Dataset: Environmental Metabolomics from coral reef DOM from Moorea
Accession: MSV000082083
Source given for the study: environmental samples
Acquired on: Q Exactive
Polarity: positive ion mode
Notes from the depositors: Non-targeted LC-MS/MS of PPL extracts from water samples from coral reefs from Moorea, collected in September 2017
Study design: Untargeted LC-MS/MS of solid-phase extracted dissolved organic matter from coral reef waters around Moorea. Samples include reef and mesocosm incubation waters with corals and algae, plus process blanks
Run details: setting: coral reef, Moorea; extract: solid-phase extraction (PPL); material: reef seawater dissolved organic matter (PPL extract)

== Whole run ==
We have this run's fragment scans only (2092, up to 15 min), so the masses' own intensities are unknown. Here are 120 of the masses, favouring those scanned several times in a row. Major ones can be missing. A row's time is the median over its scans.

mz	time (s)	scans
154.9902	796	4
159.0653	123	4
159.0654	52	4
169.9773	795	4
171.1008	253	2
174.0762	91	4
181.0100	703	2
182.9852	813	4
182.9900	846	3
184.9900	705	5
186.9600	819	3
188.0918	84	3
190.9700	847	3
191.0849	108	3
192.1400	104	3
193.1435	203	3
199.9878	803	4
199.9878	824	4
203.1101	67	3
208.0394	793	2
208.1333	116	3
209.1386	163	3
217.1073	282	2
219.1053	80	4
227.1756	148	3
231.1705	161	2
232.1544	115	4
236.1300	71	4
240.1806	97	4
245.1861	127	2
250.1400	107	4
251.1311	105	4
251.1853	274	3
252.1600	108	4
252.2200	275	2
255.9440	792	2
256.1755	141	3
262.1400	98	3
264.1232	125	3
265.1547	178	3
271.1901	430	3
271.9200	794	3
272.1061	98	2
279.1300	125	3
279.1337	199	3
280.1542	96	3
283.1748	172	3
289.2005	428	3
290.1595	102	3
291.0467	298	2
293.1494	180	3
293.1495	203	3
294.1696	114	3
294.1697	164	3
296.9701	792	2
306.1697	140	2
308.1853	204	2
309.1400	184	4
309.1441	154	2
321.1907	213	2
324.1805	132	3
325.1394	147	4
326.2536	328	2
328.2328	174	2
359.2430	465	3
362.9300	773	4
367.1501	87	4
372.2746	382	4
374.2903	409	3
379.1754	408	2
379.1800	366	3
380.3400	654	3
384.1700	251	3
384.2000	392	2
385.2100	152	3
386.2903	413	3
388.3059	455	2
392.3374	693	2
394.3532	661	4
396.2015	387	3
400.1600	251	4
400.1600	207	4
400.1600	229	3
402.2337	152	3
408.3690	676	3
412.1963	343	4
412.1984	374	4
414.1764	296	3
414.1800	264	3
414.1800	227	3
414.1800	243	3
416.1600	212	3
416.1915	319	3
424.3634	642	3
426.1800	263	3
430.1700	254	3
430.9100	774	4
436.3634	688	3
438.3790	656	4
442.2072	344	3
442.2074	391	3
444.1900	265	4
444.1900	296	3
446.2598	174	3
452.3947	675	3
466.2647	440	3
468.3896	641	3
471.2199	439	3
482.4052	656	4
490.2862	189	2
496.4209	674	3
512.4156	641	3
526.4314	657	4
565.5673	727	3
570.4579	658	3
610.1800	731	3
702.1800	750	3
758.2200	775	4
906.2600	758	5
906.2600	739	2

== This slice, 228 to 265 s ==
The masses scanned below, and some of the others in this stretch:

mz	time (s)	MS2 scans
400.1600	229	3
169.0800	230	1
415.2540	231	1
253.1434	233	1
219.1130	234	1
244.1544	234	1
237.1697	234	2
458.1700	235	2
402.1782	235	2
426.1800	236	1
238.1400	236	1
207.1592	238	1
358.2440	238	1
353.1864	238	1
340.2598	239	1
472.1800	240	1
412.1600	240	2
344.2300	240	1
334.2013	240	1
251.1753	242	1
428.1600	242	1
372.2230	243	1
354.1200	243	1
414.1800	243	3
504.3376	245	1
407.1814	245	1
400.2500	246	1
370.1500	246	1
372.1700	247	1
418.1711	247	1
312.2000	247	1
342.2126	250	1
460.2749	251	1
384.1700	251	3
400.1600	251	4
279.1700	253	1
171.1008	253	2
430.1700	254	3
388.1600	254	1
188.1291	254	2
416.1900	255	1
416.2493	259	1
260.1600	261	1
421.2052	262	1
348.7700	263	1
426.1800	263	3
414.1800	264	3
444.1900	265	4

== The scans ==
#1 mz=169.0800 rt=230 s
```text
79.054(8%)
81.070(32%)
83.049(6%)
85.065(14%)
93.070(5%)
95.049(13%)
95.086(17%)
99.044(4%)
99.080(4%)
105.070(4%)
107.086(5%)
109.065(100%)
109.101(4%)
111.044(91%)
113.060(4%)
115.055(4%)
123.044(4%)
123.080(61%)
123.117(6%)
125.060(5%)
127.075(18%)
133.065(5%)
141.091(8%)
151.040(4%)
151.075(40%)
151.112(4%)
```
Small ions: 107.086 C8H11+, 95.086 C7H11+, 81.070 C6H9+, 79.054 C6H7+. Formula: undetermined. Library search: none.

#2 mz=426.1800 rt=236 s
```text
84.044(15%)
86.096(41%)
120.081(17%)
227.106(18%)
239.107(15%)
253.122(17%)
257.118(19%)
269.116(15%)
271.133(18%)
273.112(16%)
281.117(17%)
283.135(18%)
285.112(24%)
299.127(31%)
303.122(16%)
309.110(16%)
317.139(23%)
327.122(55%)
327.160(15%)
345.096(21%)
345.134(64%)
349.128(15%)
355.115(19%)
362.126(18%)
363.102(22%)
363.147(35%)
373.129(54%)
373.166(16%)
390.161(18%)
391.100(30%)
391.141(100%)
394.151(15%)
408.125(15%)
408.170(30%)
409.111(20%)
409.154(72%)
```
Precursor loses NH3 to 409.154, H2O to 408.170. Small ions: 120.081 C8H10N+, 86.096 C5H12N+, 84.044 C4H6NO+. Often a marker: 120.081 (phenylalanine immonium), 86.096 (leucine or isoleucine immonium); isomers are possible. Formula: undetermined. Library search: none.

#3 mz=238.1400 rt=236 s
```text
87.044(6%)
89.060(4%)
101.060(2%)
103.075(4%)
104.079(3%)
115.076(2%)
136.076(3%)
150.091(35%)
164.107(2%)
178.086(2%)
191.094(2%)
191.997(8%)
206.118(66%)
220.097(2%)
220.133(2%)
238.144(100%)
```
Small ions: 103.075 C5H11O2+, 89.060 C4H9O2+, 87.044 C4H7O2+. Formula: undetermined. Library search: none.

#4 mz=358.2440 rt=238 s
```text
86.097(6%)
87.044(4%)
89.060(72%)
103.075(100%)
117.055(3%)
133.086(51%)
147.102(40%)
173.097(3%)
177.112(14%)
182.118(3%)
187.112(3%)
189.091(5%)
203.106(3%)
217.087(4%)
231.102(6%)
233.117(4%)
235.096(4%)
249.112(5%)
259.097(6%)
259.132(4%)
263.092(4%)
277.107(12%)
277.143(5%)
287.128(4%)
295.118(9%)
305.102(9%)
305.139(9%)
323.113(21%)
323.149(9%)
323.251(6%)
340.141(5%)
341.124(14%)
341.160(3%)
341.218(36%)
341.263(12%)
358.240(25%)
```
[M+NH4]+ of C15H32O8; a weak lead is COCCOCCOCCOCCOCCOCCOCCO or something close to it. Estimated probability 0.51. Likely class: Organooxygen compounds.
Peak formulas, by exact mass: 358.240 precursor; 341.218 C15H33O8+; 189.091 C12H13O2+; 177.112 C8H17O4+; 147.102 C7H15O3+; 133.086 C6H13O3+; 103.075 C5H11O2+; 89.060 C4H9O2+; 87.044 C4H7O2+
Possible structures for C15H32O8 [M+NH4]+ (probability): 0.40 COCCOCCOCCOCCOCCOCCOCCO; 0.60 none of these

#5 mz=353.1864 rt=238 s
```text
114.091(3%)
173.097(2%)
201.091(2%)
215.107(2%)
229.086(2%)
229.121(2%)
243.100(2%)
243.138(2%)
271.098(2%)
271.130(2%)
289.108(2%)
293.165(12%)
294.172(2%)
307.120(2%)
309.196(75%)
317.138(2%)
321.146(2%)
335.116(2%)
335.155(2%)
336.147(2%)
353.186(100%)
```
Likely formula C21H24N2O3 ([M+H]+, ion C21H25N2O3+). This scan alone may not settle the call. Estimated probability 0.74.
Peak formulas, by exact mass: 353.186 precursor; 309.196 C20H25N2O+; 293.165 C19H21N2O+

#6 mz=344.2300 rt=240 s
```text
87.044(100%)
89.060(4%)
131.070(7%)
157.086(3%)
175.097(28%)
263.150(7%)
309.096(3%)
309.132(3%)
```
Small ions: 131.070 C6H11O3+, 87.044 C4H7O2+. Formula: undetermined. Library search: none.

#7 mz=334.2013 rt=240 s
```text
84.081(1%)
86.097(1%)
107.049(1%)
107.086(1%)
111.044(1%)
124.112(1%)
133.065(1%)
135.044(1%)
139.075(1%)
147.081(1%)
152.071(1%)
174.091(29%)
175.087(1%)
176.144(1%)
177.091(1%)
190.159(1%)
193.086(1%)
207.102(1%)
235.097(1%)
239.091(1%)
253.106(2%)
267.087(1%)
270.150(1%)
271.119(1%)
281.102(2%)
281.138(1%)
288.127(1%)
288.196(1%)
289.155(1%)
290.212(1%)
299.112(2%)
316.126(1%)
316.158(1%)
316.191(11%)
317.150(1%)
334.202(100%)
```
Likely formula C19H27NO4 ([M+H]+, ion C19H28NO4+). Estimated probability 0.77.
Peak formulas, by exact mass: 334.202 precursor; 316.191 C19H26NO3+; 174.091 C11H12NO+; 86.097 C5H12N+

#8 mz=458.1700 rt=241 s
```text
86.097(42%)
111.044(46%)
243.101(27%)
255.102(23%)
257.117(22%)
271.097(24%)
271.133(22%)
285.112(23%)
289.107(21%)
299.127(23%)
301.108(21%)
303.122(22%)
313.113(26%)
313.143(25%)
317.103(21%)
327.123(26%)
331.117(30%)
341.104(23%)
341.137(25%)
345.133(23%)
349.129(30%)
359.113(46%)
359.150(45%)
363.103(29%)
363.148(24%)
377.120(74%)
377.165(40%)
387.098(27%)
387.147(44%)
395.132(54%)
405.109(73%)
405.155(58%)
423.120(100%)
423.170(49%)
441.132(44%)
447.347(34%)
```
Small ions: 111.044 C6H7O2+, 86.097 C5H12N+. Often a marker: 86.097 (leucine or isoleucine immonium); isomers are possible. Formula: undetermined. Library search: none.

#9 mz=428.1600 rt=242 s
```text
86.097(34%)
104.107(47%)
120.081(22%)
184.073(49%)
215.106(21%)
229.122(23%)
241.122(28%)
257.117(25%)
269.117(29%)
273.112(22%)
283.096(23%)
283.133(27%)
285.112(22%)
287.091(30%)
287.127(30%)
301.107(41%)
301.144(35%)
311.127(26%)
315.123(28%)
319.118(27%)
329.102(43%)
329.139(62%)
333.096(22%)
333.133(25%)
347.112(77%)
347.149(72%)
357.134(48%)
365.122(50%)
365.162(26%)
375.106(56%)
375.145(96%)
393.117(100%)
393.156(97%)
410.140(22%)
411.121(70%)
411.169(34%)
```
Reads as metal adduct ion. Estimated probability 0.74.

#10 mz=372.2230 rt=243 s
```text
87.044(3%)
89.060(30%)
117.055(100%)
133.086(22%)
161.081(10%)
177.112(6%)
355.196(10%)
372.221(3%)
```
[M+NH4]+ of C15H30O9, probably COC(=O)COCCOCCOCCOCCOCCOCCO. Estimated probability 0.73.
Peak formulas, by exact mass: 372.221 precursor; 355.196 C15H31O9+; 177.112 C8H17O4+ (*CCOCCOCCOCCO); 161.081 C7H13O4+; 133.086 C6H13O3+ (*CCOCCOCCO); 117.055 C5H9O3+; 89.060 C4H9O2+ (*CCOCCO)
Possible structures for C15H30O9 [M+NH4]+ (probability): 0.73 COC(=O)COCCOCCOCCOCCOCCOCCO; 0.05 O=C(O)CCOCCOCCOCCOCCOCCOCCO; 0.22 none of these

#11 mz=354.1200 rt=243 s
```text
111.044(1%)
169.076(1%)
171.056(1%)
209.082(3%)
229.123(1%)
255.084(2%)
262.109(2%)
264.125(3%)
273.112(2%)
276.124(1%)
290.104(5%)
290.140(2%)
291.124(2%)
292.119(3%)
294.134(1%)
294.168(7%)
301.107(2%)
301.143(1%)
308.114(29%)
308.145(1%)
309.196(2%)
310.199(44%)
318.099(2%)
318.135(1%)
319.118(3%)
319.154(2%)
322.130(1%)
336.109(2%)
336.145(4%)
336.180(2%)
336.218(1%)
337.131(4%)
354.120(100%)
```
Precursor loses CH2O2 to 308.114, CH2O2 + H2O to 290.104. Formula: undetermined. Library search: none.

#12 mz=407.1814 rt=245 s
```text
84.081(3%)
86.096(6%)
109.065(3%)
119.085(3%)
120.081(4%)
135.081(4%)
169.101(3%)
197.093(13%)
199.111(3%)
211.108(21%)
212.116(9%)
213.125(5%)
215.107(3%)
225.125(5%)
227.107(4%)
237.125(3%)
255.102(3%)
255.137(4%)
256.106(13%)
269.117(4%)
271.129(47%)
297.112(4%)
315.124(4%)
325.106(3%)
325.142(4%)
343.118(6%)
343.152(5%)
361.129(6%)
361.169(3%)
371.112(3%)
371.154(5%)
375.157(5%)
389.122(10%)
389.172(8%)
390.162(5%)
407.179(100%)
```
Small ions: 169.101 C13H13+, 135.081 C9H11O+, 120.081 C8H10N+, 119.085 C9H11+, 109.065 C7H9O+, 86.096 C5H12N+, 84.081 C5H10N+. Formula: undetermined. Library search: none.

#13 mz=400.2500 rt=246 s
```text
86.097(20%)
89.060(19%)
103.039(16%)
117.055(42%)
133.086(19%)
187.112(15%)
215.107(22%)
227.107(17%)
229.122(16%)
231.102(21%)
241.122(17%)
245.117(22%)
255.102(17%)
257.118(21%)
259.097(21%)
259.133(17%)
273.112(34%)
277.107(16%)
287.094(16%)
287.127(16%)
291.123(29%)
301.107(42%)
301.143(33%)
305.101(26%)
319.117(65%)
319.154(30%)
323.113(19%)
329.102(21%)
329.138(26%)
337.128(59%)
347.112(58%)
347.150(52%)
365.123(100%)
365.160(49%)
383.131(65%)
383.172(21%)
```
Small ions: 133.086 C6H13O3+, 117.055 C5H9O3+, 103.039 C4H7O3+, 89.060 C4H9O2+, 86.097 C5H12N+. Often a marker: 133.086 (polyethylene glycol unit), 89.060 (polyethylene glycol unit), 86.097 (leucine or isoleucine immonium); isomers are possible. Formula: undetermined. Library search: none.

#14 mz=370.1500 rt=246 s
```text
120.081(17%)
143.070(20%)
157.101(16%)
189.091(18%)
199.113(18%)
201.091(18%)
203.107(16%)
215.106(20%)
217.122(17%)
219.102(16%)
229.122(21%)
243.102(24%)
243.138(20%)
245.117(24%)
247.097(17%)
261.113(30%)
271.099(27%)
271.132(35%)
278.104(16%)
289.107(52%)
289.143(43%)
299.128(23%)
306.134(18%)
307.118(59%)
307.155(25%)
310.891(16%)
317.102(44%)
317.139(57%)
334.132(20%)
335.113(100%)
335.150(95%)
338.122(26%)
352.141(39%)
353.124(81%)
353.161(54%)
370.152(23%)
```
Likely formula C17H20O8 ([M+NH4]+, ion C17H24NO8+). Estimated probability 0.87.
Peak formulas, by exact mass: 370.152 precursor; 353.124 C17H21O8+; 335.113 C17H19O7+; 317.102 C17H17O6+; 307.118 C16H19O6+; 306.134 C16H20NO5+; 289.107 C16H17O5+; 261.113 C15H17O4+; 247.097 C14H15O4+; 245.117 C15H17O3+; 243.138 C16H19O2+; 243.102 C15H15O3+; 229.122 C15H17O2+; 219.102 C13H15O3+; 217.122 C14H17O2+; 215.106 C14H15O2+; 203.107 C13H15O2+; 201.091 C13H13O2+; 199.113 C14H15O+; 189.091 C12H13O2+; 157.101 C12H13+; 143.070 C7H11O3+

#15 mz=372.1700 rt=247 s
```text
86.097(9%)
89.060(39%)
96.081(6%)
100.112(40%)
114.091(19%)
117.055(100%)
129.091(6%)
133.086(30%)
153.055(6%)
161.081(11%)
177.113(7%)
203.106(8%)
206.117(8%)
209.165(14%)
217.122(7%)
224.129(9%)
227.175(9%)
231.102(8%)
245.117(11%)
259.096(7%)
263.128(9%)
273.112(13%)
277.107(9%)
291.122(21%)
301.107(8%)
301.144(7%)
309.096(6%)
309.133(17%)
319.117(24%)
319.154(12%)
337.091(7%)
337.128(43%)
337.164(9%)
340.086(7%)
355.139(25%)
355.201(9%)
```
Reads as metal adduct ion. This scan alone may not settle the call. Estimated probability 0.78.

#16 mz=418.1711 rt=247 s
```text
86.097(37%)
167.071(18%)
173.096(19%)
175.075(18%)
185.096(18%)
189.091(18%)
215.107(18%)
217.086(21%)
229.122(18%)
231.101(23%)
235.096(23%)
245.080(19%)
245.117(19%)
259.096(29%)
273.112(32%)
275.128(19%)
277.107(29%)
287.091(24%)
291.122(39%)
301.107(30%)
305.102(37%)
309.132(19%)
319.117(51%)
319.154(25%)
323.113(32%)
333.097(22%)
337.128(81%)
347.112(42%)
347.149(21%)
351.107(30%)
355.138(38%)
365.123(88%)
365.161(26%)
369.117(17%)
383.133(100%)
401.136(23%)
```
Composition C18H28NO10+; not identified further. Estimated probability 0.99.
Peak formulas, by exact mass: 369.117 C17H21O9+; 365.123 C18H21O8+; 355.138 C17H23O8+; 351.107 C17H19O8+; 347.112 C18H19O7+; 337.128 C17H21O7+; 333.097 C17H17O7+; 323.113 C16H19O7+; 305.102 C16H17O6+; 301.107 C17H17O5+; 291.122 C16H19O5+; 287.091 C16H15O5+; 277.107 C15H17O5+; 275.128 C16H19O4+; 273.112 C16H17O4+; 259.096 C15H15O4+; 245.117 C15H17O3+; 235.096 C13H15O4+; 229.122 C15H17O2+; 217.086 C13H13O3+; 215.107 C14H15O2+; 189.091 C12H13O2+; 185.096 C13H13O+; 175.075 C11H11O2+; 173.096 C12H13O+; 167.071 C9H11O3+

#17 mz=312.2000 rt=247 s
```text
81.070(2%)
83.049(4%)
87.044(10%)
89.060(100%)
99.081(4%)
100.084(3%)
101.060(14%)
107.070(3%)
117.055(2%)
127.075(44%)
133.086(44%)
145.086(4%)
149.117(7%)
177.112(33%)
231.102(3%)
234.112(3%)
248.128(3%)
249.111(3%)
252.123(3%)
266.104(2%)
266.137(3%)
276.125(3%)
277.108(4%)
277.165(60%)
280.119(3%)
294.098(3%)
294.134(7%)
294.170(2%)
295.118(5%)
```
Small ions: 149.117 C7H17O3+, 133.086 C6H13O3+, 127.075 C7H11O2+, 101.060 C5H9O2+, 89.060 C4H9O2+, 87.044 C4H7O2+. Often a marker: 133.086 (polyethylene glycol unit), 89.060 (polyethylene glycol unit); isomers are possible. Formula: undetermined. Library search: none.

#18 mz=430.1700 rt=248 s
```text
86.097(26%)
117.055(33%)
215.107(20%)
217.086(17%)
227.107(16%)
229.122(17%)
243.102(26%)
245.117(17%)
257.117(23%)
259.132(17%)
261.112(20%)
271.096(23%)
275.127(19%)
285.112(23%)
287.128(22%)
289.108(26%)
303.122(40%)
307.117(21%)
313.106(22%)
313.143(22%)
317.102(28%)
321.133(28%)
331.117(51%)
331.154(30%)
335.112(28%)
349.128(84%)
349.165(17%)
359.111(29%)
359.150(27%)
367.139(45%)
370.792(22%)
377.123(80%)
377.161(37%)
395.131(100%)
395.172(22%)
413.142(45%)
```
Composition C19H28NO10+; not identified further. Estimated probability 1.00.
Peak formulas, by exact mass: 377.123 C19H21O8+; 367.139 C18H23O8+; 349.128 C18H21O7+; 335.112 C17H19O7+; 331.117 C18H19O6+; 321.133 C17H21O6+; 317.102 C17H17O6+; 313.106 C18H17O5+; 307.117 C16H19O6+; 303.122 C17H19O5+; 289.108 C16H17O5+; 287.128 C17H19O4+; 285.112 C17H17O4+; 275.127 C16H19O4+; 271.096 C16H15O4+; 261.112 C15H17O4+; 259.132 C16H19O3+; 257.117 C16H17O3+; 245.117 C15H17O3+; 229.122 C15H17O2+; 227.107 C15H15O2+; 217.086 C13H13O3+; 215.107 C14H15O2+; 117.055 C5H9O3+

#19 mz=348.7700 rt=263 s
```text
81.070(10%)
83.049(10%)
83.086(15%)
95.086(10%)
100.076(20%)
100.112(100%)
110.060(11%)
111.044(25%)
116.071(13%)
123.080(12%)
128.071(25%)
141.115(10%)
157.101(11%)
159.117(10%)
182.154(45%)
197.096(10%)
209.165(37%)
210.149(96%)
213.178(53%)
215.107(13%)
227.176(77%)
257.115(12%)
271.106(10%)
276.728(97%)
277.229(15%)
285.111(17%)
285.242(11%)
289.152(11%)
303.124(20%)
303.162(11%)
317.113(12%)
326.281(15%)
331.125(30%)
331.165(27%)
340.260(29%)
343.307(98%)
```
Small ions: 128.071 C6H10NO2+, 123.080 C8H11O+, 116.071 C5H10NO2+, 111.044 C6H7O2+, 110.060 C6H8NO+, 100.112 C6H14N+, 100.076 C5H10NO+, 95.086 C7H11+, 83.086 C6H11+, 83.049 C5H7O+, 81.070 C6H9+. Formula: undetermined. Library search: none.

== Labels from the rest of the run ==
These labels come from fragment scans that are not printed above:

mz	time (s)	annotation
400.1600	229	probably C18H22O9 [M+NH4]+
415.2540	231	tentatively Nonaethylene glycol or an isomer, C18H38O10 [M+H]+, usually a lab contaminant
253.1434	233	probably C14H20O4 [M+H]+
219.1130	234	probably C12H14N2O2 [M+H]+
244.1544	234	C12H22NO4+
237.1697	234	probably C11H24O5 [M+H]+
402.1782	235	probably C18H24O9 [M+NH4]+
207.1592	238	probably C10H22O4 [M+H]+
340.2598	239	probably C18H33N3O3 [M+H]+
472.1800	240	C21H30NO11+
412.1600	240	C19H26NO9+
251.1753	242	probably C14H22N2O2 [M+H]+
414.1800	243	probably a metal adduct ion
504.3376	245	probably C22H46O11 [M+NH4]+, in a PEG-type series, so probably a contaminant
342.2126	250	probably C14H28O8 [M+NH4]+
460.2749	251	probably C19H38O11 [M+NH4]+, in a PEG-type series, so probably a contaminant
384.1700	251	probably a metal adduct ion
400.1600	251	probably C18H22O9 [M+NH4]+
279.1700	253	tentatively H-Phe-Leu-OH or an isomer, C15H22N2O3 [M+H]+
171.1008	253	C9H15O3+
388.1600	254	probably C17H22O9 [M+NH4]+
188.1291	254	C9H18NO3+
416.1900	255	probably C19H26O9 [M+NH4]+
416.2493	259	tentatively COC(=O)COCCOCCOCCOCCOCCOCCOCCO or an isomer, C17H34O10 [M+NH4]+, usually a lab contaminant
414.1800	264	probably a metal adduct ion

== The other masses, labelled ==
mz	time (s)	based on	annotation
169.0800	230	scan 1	unlabelled
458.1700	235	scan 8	unlabelled
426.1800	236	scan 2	unlabelled
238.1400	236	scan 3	unlabelled
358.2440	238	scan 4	tentatively COCCOCCOCCOCCOCCOCCOCCO or an isomer, C15H32O8 [M+NH4]+, usually a lab contaminant
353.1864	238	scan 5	probably C21H24N2O3 [M+H]+
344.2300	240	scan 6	unlabelled
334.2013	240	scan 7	probably C19H27NO4 [M+H]+
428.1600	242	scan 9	probably a metal adduct ion
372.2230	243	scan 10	likely COC(=O)COCCOCCOCCOCCOCCOCCO, C15H30O9 [M+NH4]+, usually a lab contaminant
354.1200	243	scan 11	unlabelled
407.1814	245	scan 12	unlabelled
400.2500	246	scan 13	unlabelled
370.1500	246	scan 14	probably C17H20O8 [M+NH4]+
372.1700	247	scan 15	probably a metal adduct ion
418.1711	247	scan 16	C18H28NO10+
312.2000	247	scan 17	unlabelled
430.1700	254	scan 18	C19H28NO10+
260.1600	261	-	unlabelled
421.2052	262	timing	probably [M+Na]+ of the molecule that gives 416.2493 (tentatively COC(=O)COCCOCCOCCOCCOCCOCCOCCO or an isomer), usually a lab contaminant
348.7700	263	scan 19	unlabelled
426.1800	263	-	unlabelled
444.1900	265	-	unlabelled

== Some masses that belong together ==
- At 259 s, 2 masses probably come from one molecule, tentatively COC(=O)COCCOCCOCCOCCOCCOCCOCCO or an isomer (C17H34O10), usually a lab contaminant: 416.2493 [M+NH4]+ and 421.2052 [M+Na]+.